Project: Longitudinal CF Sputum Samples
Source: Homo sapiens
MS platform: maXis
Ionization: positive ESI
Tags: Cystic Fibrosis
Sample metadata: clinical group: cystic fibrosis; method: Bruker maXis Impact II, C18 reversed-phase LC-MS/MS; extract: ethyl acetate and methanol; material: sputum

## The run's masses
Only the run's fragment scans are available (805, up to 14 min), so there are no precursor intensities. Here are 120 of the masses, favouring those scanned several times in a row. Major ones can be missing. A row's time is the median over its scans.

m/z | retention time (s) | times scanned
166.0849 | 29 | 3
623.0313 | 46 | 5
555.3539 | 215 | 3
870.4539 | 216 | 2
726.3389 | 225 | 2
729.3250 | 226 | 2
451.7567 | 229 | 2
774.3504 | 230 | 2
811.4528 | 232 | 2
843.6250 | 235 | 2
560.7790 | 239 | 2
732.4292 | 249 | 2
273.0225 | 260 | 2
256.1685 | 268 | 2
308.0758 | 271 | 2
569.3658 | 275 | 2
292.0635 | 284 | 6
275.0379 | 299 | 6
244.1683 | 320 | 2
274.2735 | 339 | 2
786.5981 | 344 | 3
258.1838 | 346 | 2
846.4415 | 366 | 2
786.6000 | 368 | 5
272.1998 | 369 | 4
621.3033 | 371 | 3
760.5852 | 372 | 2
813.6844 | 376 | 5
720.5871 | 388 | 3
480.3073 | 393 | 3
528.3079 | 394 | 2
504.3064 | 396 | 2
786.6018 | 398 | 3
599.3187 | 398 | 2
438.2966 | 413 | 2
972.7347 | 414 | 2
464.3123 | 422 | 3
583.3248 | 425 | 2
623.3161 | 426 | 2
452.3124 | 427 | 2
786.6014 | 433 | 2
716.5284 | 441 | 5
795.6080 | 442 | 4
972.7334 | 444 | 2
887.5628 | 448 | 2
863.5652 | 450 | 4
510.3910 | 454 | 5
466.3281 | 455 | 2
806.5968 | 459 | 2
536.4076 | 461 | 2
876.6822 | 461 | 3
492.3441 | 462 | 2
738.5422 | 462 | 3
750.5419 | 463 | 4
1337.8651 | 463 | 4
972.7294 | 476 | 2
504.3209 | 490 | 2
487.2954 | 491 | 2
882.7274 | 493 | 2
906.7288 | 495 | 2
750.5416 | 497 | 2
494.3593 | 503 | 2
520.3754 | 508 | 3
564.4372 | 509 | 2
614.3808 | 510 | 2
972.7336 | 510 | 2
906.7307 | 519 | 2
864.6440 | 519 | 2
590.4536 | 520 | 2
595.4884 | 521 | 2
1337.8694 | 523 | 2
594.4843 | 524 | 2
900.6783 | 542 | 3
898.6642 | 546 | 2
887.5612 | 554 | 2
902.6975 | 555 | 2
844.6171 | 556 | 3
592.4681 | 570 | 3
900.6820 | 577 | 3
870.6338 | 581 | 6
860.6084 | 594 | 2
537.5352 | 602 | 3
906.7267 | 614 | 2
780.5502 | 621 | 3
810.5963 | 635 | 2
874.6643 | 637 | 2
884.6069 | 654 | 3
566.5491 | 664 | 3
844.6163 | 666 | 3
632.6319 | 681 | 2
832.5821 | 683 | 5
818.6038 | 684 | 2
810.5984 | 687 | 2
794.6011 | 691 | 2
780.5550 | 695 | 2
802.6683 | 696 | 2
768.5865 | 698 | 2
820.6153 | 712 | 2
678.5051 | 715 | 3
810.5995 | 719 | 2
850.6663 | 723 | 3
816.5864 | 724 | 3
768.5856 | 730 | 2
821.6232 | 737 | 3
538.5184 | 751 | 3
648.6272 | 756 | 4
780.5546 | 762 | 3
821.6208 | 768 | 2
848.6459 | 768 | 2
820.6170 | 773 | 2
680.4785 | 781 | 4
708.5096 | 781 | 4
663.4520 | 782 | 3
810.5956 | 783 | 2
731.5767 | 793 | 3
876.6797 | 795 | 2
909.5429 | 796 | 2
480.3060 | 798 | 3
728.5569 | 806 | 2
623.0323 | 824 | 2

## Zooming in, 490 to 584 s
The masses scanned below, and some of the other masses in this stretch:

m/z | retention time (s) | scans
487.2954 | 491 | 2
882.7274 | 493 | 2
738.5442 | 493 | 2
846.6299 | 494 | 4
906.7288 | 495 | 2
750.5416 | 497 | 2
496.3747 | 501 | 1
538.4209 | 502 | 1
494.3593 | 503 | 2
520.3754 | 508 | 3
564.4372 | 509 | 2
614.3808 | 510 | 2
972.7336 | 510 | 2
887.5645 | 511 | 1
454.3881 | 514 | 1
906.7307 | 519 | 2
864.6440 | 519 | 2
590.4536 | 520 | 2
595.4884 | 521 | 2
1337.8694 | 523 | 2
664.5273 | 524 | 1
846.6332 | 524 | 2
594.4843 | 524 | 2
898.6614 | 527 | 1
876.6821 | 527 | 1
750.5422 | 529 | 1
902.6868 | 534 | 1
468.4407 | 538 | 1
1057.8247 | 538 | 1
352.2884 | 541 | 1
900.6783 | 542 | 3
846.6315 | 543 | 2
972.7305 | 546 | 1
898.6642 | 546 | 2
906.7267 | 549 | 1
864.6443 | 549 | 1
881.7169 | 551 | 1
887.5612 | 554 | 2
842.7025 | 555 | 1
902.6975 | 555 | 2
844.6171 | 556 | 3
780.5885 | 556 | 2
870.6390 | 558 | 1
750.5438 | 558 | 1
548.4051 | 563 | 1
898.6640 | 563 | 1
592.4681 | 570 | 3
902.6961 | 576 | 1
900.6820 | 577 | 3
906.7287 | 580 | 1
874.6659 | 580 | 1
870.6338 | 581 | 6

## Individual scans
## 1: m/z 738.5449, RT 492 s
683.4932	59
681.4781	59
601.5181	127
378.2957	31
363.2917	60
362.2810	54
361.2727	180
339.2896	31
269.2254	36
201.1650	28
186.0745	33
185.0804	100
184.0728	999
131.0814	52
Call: C42H77NO7P+; most likely C42H76NO7P as [M+H]+. No structure assigned. Likely class: Glycerophospholipids.
Peak assignments:
  185.0804 C9H13O4+
  361.2727 C23H37O3+
  601.5181 C39H69O4+
  681.4781 C39H70O7P+
  683.4932 C39H72O7P+

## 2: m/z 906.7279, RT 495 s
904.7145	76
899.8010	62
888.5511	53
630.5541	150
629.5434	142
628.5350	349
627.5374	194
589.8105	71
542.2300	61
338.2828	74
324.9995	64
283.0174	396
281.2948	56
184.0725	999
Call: Likely the lipid PC O-46:5 (C54H100NO7P, [M+H]+).
Peak assignments:
  338.2828 C24H36N+
  629.5434 C41H73O4+
  630.5541 C37H77NO4P+

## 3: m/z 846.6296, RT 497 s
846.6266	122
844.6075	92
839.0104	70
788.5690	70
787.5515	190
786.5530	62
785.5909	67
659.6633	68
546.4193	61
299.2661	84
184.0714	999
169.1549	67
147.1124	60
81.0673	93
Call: Best ion formula, uncertain: C50H89NO7P+. A better scan would help confirm this.

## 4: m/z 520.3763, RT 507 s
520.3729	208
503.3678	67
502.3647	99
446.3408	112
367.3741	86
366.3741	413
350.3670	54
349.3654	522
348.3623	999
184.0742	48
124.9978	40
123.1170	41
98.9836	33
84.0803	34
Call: Best ion formula, uncertain: C27H55NO6P+. A better scan would help confirm this.

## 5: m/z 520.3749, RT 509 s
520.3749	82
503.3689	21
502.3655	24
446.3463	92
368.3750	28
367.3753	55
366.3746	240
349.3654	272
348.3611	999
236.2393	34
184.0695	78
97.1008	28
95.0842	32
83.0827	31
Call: Likely the lipid LPE O-22:2 (C27H54NO6P, [M+H]+).
Peak assignments:
  348.3611 C24H46N+
  520.3749 precursor

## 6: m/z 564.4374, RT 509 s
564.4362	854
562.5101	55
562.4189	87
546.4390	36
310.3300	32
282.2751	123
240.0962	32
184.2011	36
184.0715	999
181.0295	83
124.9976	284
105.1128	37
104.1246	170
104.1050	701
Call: The ion is C30H63NO6P+. A better scan would help confirm this.

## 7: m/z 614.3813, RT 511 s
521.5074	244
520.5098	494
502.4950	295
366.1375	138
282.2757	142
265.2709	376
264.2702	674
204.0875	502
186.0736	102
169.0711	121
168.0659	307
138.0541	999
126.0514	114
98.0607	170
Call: Fragments with one fitting formula: 138.0541 C7H8NO2+.

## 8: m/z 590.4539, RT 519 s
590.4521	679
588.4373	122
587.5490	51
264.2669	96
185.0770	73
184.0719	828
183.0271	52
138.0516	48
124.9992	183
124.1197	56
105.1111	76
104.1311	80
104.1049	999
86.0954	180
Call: Best ion formula, uncertain: C32H65NO6P+. A better scan would help confirm this.
Peak assignments:
  86.0954 C5H12N+
  124.9992 C2H6O4P+
  264.2669 C18H34N+
  590.4521 precursor

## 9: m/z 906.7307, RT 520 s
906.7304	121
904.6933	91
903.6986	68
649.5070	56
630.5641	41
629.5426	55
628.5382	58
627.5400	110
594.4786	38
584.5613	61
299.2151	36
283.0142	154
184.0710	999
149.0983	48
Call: The ion is C54H101NO7P+. Likely class: Glycerophospholipids. A better scan would help confirm this.
Peak assignments:
  628.5382 C37H75NO4P+
  906.7304 precursor

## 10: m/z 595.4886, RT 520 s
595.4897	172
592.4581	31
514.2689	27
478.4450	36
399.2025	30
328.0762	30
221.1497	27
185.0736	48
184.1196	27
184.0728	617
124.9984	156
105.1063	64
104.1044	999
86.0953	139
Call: The ion is C32H69NO6P+. The selected precursor is its M+1 isotope peak.

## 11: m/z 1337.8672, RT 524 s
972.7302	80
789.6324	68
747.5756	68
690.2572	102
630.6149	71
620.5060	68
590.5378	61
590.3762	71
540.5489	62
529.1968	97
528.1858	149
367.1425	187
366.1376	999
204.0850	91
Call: Best ion formula, uncertain: C68H125N2O23+. A better scan would help confirm this.
Peak assignments:
  204.0850 C8H14NO5+
  366.1376 C14H24NO10+
  972.7302 C54H102NO13+
Possible structures for C68H124N2O23 [M+H]+ (probability):
  Gb4Cer d18:1/24:1, CCCCCCCCC=CCCCCCCCCCCCCCC(=O)NC(COC1OC(CO)C(OC2OC(CO)C(OC3OC(CO)C(O)C(OC4OC(CO)C(O)C(O)C4NC(C)=O)C3O)C(O)C2O)C(O)C1O)C(O)C=CCCCCCCCCCCCCC 12%
  GA1 d20:0/22:2, CCCCCC=CCC=CCCCCCCCCCCCC(=O)NC(COC1OC(CO)C(OC2OC(CO)C(OC3OC(CO)C(O)C(OC4OC(CO)C(O)C(O)C4O)C3NC(C)=O)C(O)C2O)C(O)C1O)C(O)CCCCCCCCCCCCCCCCC 9%
  GA1 d18:1/24:1, CCCCCCCCC=CCCCCCCCCCCCCCC(=O)NC(COC1OC(CO)C(OC2OC(CO)C(OC3OC(CO)C(O)C(OC4OC(CO)C(O)C(O)C4O)C3NC(C)=O)C(O)C2O)C(O)C1O)C(O)C=CCCCCCCCCCCCCC 8%
  GA1 d20:1/22:1, CCCCCCCCC=CCCCCCCCCCCCC(=O)NC(COC1OC(CO)C(OC2OC(CO)C(OC3OC(CO)C(O)C(OC4OC(CO)C(O)C(O)C4O)C3NC(C)=O)C(O)C2O)C(O)C1O)C(O)C=CCCCCCCCCCCCCCCC 4%
  none of these 67%

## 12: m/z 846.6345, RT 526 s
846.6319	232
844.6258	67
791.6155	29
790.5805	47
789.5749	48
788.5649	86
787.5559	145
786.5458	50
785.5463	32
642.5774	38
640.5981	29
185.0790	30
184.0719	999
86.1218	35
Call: A weak lead: PC O-42:7, C50H88NO7P, [M+H]+. A better scan would help confirm this.
Peak assignments:
  787.5559 C47H80O7P+
  789.5749 C47H82O7P+

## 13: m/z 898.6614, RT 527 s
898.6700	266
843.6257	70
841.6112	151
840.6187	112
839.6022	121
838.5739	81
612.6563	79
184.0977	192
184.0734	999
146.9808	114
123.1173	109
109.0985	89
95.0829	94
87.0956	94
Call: Best ion formula, uncertain: C52H94NNaO7P+. Another ion of the same compound would help confirm this.

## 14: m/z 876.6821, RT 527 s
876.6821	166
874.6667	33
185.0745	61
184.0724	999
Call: Level 3: PC O-44:6 | C52H94NO7P | [M+H]+. Only the total of carbons and double bonds is known.

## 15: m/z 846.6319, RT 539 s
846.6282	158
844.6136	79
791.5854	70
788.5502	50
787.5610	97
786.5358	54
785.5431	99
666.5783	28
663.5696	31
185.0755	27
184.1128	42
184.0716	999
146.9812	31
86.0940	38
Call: A weak lead: PC O-42:7, C50H88NO7P, [M+H]+. A better scan would help confirm this.
Peak assignments:
  787.5610 C47H80O7P+
  788.5502 C46H79NO7P+
  846.6282 precursor

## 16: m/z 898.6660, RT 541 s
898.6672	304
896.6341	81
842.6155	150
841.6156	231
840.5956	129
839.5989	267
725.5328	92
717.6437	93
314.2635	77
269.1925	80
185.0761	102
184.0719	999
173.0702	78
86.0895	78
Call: Best ion formula, uncertain: C54H93NO7P+.
Peak assignments:
  840.5956 C51H85O7P+•
  898.6672 precursor

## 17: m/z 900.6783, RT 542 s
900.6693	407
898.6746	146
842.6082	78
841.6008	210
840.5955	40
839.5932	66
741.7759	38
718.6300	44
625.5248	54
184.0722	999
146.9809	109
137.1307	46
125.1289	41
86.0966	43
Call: Best ion formula, uncertain: C54H95NO7P+. A better scan would help confirm this.
Peak assignments:
  86.0966 C5H12N+
  137.1307 C10H17+
  841.6008 C51H86O7P+
  900.6693 precursor

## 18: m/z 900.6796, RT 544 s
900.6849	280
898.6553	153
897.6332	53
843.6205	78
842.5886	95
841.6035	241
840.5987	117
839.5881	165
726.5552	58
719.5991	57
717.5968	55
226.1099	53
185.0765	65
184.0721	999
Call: A weak lead: PC O-46:8, C54H94NO7P, [M+H]+.
Peak assignments:
  726.5552 C45H77NO4P+
  840.5987 C51H85O7P+•
  841.6035 C51H86O7P+
  843.6205 C51H88O7P+
  900.6849 precursor

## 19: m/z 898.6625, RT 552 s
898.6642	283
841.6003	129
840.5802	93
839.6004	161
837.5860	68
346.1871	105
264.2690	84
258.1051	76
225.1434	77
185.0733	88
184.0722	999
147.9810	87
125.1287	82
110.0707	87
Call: A weak lead: PC O-46:9, C54H92NO7P, [M+H]+. A better scan would help confirm this.

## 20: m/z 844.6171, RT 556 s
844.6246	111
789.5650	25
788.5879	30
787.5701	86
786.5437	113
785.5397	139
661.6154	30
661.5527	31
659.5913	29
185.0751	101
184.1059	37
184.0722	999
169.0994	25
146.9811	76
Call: Best ion formula, uncertain: C48H88NNaO7P+.
Peak assignments:
  146.9811 C2H5NaO4P+
  785.5397 C45H79NaO7P+

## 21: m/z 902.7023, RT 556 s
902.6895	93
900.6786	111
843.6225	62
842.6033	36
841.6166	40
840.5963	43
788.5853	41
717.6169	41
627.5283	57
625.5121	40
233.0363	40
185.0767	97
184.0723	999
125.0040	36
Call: Best ion formula, uncertain: C54H97NO7P+.
Peak assignments:
  627.5283 C41H71O4+
  843.6225 C51H88O7P+
  902.6895 precursor

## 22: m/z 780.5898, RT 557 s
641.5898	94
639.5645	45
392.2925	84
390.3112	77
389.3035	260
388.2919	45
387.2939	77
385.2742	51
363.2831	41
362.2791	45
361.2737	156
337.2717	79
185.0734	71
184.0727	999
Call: Best ion formula, uncertain: C45H83NO7P+.
Peak assignments:
  337.2717 C21H37O3+
  389.3035 C25H41O3+
  392.2925 C27H38NO+
  639.5645 C43H75O3+

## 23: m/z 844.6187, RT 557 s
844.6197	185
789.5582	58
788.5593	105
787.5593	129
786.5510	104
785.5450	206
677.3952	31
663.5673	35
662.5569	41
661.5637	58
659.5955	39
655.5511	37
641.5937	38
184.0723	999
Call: Best ion formula, uncertain: C48H88NNaO7P+.
Peak assignments:
  785.5450 C45H79NaO7P+
  786.5510 C45H80NaO7P+•
  844.6197 precursor

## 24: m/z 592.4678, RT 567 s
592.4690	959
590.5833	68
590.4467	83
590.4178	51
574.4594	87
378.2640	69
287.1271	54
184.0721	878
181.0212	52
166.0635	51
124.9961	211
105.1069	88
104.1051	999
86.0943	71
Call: The ion is C32H67NO6P+. A better scan would help confirm this.

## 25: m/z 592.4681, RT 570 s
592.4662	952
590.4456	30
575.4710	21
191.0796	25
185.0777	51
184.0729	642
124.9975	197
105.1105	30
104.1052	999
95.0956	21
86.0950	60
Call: The ion is C32H67NO6P+. A better scan would help confirm this.

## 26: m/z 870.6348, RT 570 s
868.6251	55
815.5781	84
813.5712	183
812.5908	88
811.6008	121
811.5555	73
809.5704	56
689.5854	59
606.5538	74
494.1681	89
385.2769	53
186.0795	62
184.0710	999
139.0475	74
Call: A weak lead: PC 44:7, C52H90NO8P, [M+H-H2O]+.
Peak assignments:
  811.5555 C49H80O7P+
  812.5908 C49H83NO6P+
  813.5712 C49H82O7P+

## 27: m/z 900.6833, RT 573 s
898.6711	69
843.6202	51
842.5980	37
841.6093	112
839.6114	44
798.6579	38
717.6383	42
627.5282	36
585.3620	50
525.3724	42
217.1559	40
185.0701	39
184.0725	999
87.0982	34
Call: A weak lead: PC O-46:8, C54H94NO7P, [M+H]+. A better scan would help confirm this.
Peak assignments:
  841.6093 C51H86O7P+
  843.6202 C51H88O7P+

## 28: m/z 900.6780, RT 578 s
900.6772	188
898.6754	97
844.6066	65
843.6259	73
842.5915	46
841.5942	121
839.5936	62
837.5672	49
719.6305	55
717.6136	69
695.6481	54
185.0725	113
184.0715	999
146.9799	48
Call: Best ion formula, uncertain: C54H95NO7P+. A better scan would help confirm this.

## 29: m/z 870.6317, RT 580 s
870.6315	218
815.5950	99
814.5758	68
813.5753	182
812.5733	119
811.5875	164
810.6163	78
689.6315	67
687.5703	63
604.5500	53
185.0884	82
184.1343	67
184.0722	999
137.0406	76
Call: Best ion formula, uncertain: C52H89NO7P+. A better scan would help confirm this.
Peak assignments:
  813.5753 C49H82O7P+
  870.6315 precursor

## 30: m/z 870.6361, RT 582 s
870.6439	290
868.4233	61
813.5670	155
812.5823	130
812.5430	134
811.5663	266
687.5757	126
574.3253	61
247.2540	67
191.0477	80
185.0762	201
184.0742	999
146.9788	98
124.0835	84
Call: A weak lead: PC 44:7, C52H90NO8P, [M+H-H2O]+.

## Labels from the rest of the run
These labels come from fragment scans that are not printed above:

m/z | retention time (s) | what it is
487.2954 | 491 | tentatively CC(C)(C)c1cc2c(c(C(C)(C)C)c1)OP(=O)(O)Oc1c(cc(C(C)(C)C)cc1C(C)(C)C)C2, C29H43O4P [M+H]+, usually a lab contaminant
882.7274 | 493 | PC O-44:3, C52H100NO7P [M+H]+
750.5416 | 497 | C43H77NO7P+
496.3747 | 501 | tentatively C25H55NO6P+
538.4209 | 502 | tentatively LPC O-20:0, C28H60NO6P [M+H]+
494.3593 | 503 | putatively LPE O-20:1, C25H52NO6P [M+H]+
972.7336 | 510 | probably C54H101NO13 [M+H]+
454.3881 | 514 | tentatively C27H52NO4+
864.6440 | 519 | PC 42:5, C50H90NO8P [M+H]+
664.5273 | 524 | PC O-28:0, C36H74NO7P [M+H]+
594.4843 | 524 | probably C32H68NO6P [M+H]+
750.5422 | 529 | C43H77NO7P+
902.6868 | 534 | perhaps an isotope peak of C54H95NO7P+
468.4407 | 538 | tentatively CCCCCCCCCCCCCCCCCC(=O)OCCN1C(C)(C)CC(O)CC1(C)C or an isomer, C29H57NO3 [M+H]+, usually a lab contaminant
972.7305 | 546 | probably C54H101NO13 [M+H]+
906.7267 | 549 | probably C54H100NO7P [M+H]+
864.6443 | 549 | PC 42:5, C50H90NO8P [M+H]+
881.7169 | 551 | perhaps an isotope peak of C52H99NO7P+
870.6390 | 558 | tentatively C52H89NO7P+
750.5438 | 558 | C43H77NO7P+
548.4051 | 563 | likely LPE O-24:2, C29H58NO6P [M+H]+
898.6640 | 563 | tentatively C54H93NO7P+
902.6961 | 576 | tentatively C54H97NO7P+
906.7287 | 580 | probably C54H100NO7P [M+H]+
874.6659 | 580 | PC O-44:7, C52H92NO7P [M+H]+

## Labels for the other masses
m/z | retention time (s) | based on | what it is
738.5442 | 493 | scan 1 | probably C42H76NO7P [M+H]+
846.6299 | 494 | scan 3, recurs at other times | tentatively C50H89NO7P+ (perhaps background, or a peak's tail)
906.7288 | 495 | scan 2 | likely PC O-46:5, C54H100NO7P [M+H]+
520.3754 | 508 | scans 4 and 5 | likely LPE O-22:2, C27H54NO6P [M+H]+
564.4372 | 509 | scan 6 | probably C30H63NO6P+
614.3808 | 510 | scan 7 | unknown
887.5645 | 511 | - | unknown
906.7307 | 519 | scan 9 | probably C54H101NO7P+
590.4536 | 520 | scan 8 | tentatively C32H65NO6P+
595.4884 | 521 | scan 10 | perhaps an isotope peak of C32H69NO6P+
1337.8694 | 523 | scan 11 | tentatively C68H125N2O23+
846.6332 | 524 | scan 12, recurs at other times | tentatively PC O-42:7, C50H88NO7P [M+H]+ (perhaps background, or a peak's tail)
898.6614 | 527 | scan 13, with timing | probably [M+Na]+ of the molecule that gives 876.6821 (PC O-44:6)
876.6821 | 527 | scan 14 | PC O-44:6, C52H94NO7P [M+H]+
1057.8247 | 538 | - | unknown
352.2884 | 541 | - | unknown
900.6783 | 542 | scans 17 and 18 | tentatively PC O-46:8, C54H94NO7P [M+H]+
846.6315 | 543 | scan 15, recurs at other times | tentatively PC O-42:7, C50H88NO7P [M+H]+ (perhaps background, or a peak's tail)
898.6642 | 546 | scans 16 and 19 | tentatively PC O-46:9, C54H92NO7P [M+H]+
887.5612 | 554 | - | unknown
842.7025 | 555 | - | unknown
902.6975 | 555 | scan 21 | tentatively C54H97NO7P+
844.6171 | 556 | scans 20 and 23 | tentatively C48H88NNaO7P+
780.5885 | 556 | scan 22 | tentatively C45H83NO7P+
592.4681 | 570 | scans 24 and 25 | probably C32H67NO6P+
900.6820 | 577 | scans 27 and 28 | tentatively PC O-46:8, C54H94NO7P [M+H]+
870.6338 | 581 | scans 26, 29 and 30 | tentatively PC 44:7, C52H90NO8P [M+H-H2O]+

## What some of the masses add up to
- At 527 s, 2 masses probably come from one molecule, PC O-44:6 (C52H94NO7P): 876.6821 [M+H]+ and 898.6614 [M+Na]+.